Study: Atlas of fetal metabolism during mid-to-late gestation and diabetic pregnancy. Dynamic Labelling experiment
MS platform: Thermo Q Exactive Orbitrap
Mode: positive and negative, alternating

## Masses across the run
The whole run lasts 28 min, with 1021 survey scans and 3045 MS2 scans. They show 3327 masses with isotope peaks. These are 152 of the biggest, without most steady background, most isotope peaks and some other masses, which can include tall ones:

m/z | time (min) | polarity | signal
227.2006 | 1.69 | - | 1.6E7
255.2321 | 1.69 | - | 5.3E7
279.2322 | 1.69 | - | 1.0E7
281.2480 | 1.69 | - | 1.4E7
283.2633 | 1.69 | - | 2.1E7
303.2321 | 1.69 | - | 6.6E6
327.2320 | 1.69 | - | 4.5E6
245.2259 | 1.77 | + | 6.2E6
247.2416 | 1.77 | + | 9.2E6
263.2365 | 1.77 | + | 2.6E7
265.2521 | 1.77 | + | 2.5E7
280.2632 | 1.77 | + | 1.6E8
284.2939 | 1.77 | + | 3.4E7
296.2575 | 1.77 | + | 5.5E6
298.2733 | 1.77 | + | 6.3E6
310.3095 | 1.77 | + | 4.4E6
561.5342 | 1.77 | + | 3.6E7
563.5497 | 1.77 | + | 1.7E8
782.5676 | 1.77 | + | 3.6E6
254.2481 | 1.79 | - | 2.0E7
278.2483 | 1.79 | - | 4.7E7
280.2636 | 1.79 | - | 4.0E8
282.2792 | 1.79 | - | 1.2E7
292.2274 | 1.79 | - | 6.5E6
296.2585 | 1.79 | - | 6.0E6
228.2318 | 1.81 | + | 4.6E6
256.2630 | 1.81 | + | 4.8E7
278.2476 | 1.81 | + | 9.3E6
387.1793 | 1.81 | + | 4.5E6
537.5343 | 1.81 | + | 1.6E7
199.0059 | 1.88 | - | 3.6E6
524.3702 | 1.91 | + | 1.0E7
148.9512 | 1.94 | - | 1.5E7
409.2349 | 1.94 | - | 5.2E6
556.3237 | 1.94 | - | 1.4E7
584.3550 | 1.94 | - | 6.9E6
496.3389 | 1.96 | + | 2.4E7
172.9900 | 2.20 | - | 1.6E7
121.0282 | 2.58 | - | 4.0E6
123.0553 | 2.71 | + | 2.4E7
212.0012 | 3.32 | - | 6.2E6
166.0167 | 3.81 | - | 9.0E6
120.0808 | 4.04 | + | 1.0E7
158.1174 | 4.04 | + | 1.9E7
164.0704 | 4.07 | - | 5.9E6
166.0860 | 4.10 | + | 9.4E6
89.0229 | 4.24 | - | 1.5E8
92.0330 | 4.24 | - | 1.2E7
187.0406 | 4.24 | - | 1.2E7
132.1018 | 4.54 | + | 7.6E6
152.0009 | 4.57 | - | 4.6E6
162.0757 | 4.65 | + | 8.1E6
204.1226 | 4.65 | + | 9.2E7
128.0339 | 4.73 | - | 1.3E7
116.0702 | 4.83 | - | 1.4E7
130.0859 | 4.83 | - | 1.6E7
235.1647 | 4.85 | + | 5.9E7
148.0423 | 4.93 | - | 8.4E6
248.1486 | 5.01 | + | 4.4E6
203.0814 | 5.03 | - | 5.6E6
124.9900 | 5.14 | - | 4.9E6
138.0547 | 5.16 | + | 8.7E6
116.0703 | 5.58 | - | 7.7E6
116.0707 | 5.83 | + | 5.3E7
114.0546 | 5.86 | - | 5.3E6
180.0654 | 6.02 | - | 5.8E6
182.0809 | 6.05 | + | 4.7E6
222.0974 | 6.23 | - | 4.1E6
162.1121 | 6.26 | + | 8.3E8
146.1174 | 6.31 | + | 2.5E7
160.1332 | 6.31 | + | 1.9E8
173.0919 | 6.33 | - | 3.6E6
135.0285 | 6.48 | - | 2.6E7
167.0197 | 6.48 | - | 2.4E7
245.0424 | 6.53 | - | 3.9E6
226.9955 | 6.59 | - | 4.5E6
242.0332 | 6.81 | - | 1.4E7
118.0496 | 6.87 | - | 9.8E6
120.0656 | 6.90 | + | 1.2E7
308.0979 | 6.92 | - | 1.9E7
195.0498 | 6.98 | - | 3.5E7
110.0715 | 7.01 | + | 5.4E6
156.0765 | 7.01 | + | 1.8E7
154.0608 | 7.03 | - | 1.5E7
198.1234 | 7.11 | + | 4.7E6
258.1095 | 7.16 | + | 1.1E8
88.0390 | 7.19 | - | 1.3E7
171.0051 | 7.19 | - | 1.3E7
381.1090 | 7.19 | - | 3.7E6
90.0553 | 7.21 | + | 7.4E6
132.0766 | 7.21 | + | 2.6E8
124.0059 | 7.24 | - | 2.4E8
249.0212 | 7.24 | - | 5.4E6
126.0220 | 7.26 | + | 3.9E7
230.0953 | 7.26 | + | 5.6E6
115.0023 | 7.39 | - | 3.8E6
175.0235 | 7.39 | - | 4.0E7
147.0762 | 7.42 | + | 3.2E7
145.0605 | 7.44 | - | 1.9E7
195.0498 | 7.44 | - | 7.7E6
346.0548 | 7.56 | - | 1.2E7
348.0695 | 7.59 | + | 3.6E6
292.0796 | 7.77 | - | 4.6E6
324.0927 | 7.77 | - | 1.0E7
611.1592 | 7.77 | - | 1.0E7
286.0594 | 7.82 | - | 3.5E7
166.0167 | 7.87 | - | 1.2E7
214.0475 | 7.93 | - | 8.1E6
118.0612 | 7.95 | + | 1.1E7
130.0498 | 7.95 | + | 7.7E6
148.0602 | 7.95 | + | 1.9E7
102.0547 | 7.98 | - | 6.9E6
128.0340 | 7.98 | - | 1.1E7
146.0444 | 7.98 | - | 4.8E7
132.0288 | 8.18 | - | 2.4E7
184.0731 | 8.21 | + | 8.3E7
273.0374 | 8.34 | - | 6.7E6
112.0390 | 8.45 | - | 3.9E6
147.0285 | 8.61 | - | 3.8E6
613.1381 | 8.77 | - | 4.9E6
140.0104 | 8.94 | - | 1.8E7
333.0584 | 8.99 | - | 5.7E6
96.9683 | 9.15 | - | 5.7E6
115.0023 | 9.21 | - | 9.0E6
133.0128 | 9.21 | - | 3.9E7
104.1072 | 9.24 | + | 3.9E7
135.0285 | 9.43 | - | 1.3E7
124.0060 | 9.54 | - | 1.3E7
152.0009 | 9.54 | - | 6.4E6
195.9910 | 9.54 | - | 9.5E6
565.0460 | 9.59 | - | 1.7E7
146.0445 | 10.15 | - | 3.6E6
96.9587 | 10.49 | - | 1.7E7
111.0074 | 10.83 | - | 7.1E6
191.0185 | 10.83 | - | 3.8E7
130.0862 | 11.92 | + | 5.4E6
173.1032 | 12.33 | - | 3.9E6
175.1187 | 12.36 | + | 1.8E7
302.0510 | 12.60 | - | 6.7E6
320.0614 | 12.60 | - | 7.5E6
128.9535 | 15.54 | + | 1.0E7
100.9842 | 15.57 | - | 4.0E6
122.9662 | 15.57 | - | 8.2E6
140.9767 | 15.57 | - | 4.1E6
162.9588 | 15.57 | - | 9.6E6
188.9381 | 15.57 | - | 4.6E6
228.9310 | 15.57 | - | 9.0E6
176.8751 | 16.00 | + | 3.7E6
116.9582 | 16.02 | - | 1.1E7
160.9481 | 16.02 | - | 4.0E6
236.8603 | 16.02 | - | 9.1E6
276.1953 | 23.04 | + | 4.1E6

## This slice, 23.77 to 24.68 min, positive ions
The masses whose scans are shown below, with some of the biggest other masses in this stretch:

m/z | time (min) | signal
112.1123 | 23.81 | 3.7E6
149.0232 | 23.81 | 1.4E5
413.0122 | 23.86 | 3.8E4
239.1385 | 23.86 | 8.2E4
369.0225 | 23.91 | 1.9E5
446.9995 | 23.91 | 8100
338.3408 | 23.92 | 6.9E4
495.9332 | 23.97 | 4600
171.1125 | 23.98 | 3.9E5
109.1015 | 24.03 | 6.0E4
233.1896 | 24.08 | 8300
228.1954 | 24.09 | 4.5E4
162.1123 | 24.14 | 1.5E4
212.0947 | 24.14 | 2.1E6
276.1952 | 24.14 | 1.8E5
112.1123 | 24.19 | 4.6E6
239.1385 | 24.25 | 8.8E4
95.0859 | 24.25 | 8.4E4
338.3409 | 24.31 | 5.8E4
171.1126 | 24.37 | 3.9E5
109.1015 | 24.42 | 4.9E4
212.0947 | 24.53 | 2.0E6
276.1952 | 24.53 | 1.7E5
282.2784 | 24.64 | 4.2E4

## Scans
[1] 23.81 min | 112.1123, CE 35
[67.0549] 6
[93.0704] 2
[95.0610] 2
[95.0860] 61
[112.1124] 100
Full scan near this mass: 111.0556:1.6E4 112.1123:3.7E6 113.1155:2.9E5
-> Composition C7H14N+; not identified further. Confidence 1.00.
Peak formulas, by exact mass: m/z 67.0549 C5H7+; m/z 95.0860 C7H11+; m/z 112.1124 C7H14N+ precursor

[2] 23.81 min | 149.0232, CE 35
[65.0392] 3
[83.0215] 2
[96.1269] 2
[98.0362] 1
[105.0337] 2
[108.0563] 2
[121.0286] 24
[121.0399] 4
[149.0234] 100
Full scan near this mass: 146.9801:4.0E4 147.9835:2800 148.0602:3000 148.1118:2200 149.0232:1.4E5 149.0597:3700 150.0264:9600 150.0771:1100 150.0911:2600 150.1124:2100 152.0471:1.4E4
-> Composition C8H5O3+; not identified further. Confidence 1.00.
Peak formulas, by exact mass: m/z 65.0392 C5H5+; m/z 105.0337 C7H5O+; m/z 121.0286 C7H5O2+; m/z 149.0234 C8H5O3+ precursor

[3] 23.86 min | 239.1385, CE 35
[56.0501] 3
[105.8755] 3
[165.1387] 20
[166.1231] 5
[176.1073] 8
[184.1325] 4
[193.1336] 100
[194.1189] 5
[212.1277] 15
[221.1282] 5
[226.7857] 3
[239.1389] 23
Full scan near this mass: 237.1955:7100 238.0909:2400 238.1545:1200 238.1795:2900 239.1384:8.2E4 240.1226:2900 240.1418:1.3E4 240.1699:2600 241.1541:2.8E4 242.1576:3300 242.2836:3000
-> Composition C12H19N2O3+; not identified further. Confidence 0.98.
Peak formulas, by exact mass: m/z 165.1387 C10H17N2+; m/z 166.1231 C10H16NO+; m/z 176.1073 C11H14NO+; m/z 193.1336 C11H17N2O+; m/z 212.1277 C11H18NO3+; m/z 221.1282 C12H17N2O2+; m/z 239.1389 C12H19N2O3+ precursor
Possible structures for C12H18N2O3 [M+H]+ (probability): 0.04 O=C(O)C1C2CNCC(C2)C2CCCC(=O)N21; 0.04 2-amino-6-(2-formyl-5-methylpyrrol-1-yl)hexanoic acid, Cc1ccc(C=O)n1CCCCC(N)C(=O)O (in silico); 0.03 O=C(O)C1CC2(CN1)CC1(CCCC1)NC2=O; 0.89 none of these

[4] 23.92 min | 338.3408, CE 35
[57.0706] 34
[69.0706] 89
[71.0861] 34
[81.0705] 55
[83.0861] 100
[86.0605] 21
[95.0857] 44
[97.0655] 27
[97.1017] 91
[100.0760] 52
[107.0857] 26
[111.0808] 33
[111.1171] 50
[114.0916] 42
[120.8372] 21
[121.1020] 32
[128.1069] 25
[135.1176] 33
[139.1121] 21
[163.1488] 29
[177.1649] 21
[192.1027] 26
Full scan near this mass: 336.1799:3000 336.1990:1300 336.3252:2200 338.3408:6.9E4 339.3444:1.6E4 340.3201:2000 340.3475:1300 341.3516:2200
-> [M+H]+ of C22H43NO. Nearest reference: FA 22:1 amide; the fit is partial. The chain is known only by its carbons and double bonds.
Peak formulas, by exact mass: m/z 57.0706 C4H9+; m/z 69.0706 C5H9+; m/z 71.0861 C5H11+; m/z 81.0705 C6H9+; m/z 83.0861 C6H11+; m/z 86.0605 C4H8NO+; m/z 95.0857 C7H11+; m/z 97.0655 C6H9O+; m/z 97.1017 C7H13+; m/z 100.0760 C5H10NO+; m/z 107.0857 C8H11+; m/z 111.0808 C7H11O+; m/z 111.1171 C8H15+; m/z 114.0916 C6H12NO+; m/z 121.1020 C9H13+; m/z 128.1069 C7H14NO+; m/z 135.1176 C10H15+; m/z 139.1121 C9H15O+; m/z 163.1488 C12H19+

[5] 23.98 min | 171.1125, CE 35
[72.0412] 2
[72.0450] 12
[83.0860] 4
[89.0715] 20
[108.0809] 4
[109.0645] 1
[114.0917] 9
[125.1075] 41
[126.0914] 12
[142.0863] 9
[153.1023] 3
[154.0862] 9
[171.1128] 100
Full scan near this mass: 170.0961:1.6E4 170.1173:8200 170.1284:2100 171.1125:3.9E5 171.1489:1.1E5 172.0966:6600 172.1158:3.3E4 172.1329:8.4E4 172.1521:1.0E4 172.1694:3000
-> Composition C8H15N2O2+; not identified further. Confidence 0.99.
Peak formulas, by exact mass: m/z 72.0450 C3H6NO+; m/z 83.0860 C6H11+; m/z 89.0715 C3H9N2O+; m/z 108.0809 C7H10N+; m/z 114.0917 C6H12NO+; m/z 125.1075 C7H13N2+; m/z 126.0914 C7H12NO+; m/z 142.0863 C7H12NO2+; m/z 153.1023 C8H13N2O+; m/z 154.0862 C8H12NO2+; m/z 171.1128 C8H15N2O2+ precursor

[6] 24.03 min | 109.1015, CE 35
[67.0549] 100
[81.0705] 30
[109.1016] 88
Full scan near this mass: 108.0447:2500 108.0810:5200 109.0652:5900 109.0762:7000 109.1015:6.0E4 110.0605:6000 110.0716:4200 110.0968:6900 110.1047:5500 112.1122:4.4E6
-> Composition C8H13+; not identified further. Confidence 1.00.
Peak formulas, by exact mass: m/z 67.0549 C5H7+; m/z 81.0705 C6H9+; m/z 109.1016 C8H13+ precursor

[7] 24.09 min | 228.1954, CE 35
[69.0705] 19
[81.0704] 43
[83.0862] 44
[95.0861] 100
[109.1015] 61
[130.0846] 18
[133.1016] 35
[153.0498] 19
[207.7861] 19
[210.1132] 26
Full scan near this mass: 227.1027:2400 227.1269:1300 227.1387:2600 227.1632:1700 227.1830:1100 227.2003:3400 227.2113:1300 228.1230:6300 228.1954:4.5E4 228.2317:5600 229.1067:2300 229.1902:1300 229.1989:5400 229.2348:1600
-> Composition C13H26NO2+; not identified further. This scan alone may not settle the call. Confidence 0.98.
Peak formulas, by exact mass: m/z 69.0705 C5H9+; m/z 81.0704 C6H9+; m/z 83.0862 C6H11+; m/z 95.0861 C7H11+; m/z 109.1015 C8H13+; m/z 133.1016 C10H13+

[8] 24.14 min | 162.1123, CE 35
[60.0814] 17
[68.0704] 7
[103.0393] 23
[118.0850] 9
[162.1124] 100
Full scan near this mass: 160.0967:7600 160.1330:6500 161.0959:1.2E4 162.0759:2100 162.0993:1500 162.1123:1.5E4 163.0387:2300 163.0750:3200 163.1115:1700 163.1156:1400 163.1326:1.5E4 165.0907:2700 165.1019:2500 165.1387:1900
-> Composition C7H16NO3+; not identified further. Confidence 0.99.
Peak formulas, by exact mass: m/z 60.0814 C3H10N+; m/z 103.0393 C4H7O3+; m/z 162.1124 C7H16NO3+ precursor

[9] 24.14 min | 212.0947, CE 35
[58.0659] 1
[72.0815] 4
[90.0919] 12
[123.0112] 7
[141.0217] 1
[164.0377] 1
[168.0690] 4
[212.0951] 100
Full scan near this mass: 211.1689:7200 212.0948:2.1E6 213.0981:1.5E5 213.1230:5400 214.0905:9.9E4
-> Composition C7H18NO4S+; not identified further. Confidence 1.00.
Peak formulas, by exact mass: m/z 58.0659 C3H8N+; m/z 72.0815 C4H10N+; m/z 90.0919 C4H12NO+; m/z 123.0112 C3H7O3S+; m/z 141.0217 C3H9O4S+; m/z 164.0377 C5H10NO3S+; m/z 168.0690 C5H14NO3S+; m/z 212.0951 C7H18NO4S+ precursor

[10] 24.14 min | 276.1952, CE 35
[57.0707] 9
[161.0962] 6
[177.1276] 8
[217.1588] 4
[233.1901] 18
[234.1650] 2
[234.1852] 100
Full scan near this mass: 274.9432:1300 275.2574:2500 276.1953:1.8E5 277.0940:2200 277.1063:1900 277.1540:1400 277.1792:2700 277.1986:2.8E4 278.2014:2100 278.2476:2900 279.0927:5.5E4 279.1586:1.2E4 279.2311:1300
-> Composition C17H26NO2+; not identified further. Confidence 0.99.
Peak formulas, by exact mass: m/z 57.0707 C4H9+; m/z 161.0962 C11H13O+; m/z 177.1276 C12H17O+; m/z 217.1588 C15H21O+; m/z 233.1901 C16H25O+; m/z 234.1852 C15H24NO+

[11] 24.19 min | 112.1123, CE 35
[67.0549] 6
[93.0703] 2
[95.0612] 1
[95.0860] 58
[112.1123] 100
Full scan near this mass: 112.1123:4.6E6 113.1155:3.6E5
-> Composition C7H14N+; not identified further. Confidence 1.00.
Peak formulas, by exact mass: m/z 67.0549 C5H7+; m/z 95.0860 C7H11+; m/z 112.1123 C7H14N+ precursor

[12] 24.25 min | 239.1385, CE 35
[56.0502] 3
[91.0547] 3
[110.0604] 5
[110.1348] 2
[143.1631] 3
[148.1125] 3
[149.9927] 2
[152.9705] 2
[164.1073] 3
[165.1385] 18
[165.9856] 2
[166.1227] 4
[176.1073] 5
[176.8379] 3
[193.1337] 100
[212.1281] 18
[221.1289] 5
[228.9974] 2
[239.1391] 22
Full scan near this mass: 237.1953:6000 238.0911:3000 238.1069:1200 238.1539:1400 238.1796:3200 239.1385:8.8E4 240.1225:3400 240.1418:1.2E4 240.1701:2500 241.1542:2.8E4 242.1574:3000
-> Composition C12H19N2O3+; not identified further. Confidence 0.98.
Peak formulas, by exact mass: m/z 110.0604 C6H8NO+; m/z 165.1385 C10H17N2+; m/z 166.1227 C10H16NO+; m/z 176.1073 C11H14NO+; m/z 193.1337 C11H17N2O+; m/z 212.1281 C11H18NO3+; m/z 221.1289 C12H17N2O2+; m/z 239.1391 C12H19N2O3+ precursor
Possible structures for C12H18N2O3 [M+H]+ (probability): 0.04 O=C(O)C1C2CNCC(C2)C2CCCC(=O)N21; 0.04 2-amino-6-(2-formyl-5-methylpyrrol-1-yl)hexanoic acid, Cc1ccc(C=O)n1CCCCC(N)C(=O)O (in silico); 0.03 O=C(O)C1CC2(CN1)CC1(CCCC1)NC2=O; 0.89 none of these

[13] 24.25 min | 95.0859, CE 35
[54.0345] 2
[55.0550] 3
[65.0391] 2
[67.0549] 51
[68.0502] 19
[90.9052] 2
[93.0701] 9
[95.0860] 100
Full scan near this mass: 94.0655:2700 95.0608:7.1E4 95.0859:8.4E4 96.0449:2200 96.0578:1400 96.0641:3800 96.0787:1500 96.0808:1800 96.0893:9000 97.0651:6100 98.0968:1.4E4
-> Composition C7H11+; not identified further. Confidence 0.99.
Peak formulas, by exact mass: m/z 55.0550 C4H7+; m/z 67.0549 C5H7+; m/z 95.0860 C7H11+ precursor

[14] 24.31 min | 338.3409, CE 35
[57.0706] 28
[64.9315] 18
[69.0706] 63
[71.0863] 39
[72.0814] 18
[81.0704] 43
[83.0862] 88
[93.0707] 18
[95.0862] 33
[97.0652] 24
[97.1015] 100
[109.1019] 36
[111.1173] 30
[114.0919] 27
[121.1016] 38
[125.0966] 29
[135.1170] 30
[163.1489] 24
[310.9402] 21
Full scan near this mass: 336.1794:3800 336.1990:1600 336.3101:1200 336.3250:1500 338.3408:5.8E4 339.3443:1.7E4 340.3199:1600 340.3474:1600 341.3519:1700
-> [M+H]+ of C22H43NO. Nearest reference: FA 22:1 amide; the fit is partial. The chain is known only by its carbons and double bonds.
Peak formulas, by exact mass: m/z 57.0706 C4H9+; m/z 69.0706 C5H9+; m/z 71.0863 C5H11+; m/z 81.0704 C6H9+; m/z 83.0862 C6H11+; m/z 93.0707 C7H9+; m/z 95.0862 C7H11+; m/z 97.0652 C6H9O+; m/z 97.1015 C7H13+; m/z 109.1019 C8H13+; m/z 111.1173 C8H15+; m/z 114.0919 C6H12NO+; m/z 121.1016 C9H13+; m/z 125.0966 C8H13O+; m/z 135.1170 C10H15+; m/z 163.1489 C12H19+

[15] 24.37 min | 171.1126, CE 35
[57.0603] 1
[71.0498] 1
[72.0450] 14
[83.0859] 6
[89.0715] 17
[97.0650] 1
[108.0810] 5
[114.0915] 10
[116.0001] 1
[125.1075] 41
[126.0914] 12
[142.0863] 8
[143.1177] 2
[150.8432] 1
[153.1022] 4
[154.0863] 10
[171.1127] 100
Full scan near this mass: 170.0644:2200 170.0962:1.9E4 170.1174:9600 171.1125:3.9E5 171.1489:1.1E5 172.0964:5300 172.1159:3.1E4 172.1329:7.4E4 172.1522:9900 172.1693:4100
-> Composition C8H15N2O2+; not identified further. Confidence 0.99.
Peak formulas, by exact mass: m/z 72.0450 C3H6NO+; m/z 83.0859 C6H11+; m/z 89.0715 C3H9N2O+; m/z 108.0810 C7H10N+; m/z 114.0915 C6H12NO+; m/z 125.1075 C7H13N2+; m/z 126.0914 C7H12NO+; m/z 142.0863 C7H12NO2+; m/z 153.1022 C8H13N2O+; m/z 154.0863 C8H12NO2+; m/z 171.1127 C8H15N2O2+ precursor

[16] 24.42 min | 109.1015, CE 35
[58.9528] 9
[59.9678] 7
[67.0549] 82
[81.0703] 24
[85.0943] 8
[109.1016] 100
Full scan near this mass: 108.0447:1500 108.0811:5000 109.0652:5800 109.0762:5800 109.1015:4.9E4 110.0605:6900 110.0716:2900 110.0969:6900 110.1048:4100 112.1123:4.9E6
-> Composition C8H13+; not identified further. Confidence 1.00.
Peak formulas, by exact mass: m/z 67.0549 C5H7+; m/z 81.0703 C6H9+; m/z 109.1016 C8H13+ precursor

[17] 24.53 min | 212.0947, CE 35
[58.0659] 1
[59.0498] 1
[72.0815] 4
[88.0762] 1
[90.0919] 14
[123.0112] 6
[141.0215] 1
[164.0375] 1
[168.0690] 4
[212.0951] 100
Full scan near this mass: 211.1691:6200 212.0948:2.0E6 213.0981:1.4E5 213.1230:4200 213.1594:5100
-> Composition C7H18NO4S+; not identified further. Confidence 1.00.
Peak formulas, by exact mass: m/z 58.0659 C3H8N+; m/z 59.0498 C3H7O+; m/z 72.0815 C4H10N+; m/z 88.0762 C4H10NO+; m/z 90.0919 C4H12NO+; m/z 123.0112 C3H7O3S+; m/z 141.0215 C3H9O4S+; m/z 164.0375 C5H10NO3S+; m/z 168.0690 C5H14NO3S+; m/z 212.0951 C7H18NO4S+ precursor

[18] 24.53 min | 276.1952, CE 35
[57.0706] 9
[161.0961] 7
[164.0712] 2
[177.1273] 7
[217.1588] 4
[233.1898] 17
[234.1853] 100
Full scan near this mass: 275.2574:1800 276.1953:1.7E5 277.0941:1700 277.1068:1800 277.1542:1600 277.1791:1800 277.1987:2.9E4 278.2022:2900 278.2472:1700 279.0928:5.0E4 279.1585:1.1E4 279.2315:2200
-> Composition C17H26NO2+; not identified further. Confidence 0.99.
Peak formulas, by exact mass: m/z 57.0706 C4H9+; m/z 161.0961 C11H13O+; m/z 177.1273 C12H17O+; m/z 233.1898 C16H25O+; m/z 234.1853 C15H24NO+

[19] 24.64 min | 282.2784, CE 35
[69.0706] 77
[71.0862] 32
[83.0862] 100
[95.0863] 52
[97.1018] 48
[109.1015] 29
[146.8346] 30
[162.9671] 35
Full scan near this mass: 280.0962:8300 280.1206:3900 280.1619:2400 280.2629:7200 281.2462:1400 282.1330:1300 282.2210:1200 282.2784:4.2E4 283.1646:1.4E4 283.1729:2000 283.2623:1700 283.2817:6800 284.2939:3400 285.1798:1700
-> Composition C18H36NO+; not identified further. Confidence 1.00.
Peak formulas, by exact mass: m/z 69.0706 C5H9+; m/z 71.0862 C5H11+; m/z 83.0862 C6H11+; m/z 95.0863 C7H11+; m/z 97.1018 C7H13+; m/z 109.1015 C8H13+

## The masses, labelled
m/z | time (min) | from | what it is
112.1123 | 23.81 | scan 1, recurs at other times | C7H14N+ (perhaps background, or a peak's tail)
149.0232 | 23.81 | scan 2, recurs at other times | C8H5O3+ (perhaps background, or a peak's tail)
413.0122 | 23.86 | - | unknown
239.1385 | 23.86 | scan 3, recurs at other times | C12H19N2O3+ (perhaps background, or a peak's tail)
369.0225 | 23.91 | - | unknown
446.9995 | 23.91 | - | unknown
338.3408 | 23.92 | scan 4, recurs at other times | tentatively FA 22:1 amide or an isomer, C22H43NO [M+H]+, usually a lab contaminant (perhaps background, or a peak's tail)
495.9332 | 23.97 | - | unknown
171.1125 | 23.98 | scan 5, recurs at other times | C8H15N2O2+ (perhaps background, or a peak's tail)
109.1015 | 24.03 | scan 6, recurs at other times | C8H13+ (perhaps background, or a peak's tail)
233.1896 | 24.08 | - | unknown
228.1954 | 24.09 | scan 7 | probably C13H26NO2+
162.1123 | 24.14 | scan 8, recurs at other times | C7H16NO3+ (perhaps background, or a peak's tail)
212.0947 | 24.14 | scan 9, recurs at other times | C7H18NO4S+ (perhaps background, or a peak's tail)
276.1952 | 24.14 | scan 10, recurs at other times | C17H26NO2+ (perhaps background, or a peak's tail)
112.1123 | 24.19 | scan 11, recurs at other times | C7H14N+ (perhaps background, or a peak's tail)
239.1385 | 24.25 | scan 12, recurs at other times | C12H19N2O3+ (perhaps background, or a peak's tail)
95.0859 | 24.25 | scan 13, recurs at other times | C7H11+ (perhaps background, or a peak's tail)
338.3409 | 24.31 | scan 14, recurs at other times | tentatively FA 22:1 amide or an isomer, C22H43NO [M+H]+, usually a lab contaminant (perhaps background, or a peak's tail)
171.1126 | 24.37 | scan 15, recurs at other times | C8H15N2O2+ (perhaps background, or a peak's tail)
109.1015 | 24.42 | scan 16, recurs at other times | C8H13+ (perhaps background, or a peak's tail)
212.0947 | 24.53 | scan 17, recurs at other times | C7H18NO4S+ (perhaps background, or a peak's tail)
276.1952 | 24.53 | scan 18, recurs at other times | C17H26NO2+ (perhaps background, or a peak's tail)
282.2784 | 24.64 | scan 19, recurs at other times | C18H36NO+ (perhaps background, or a peak's tail)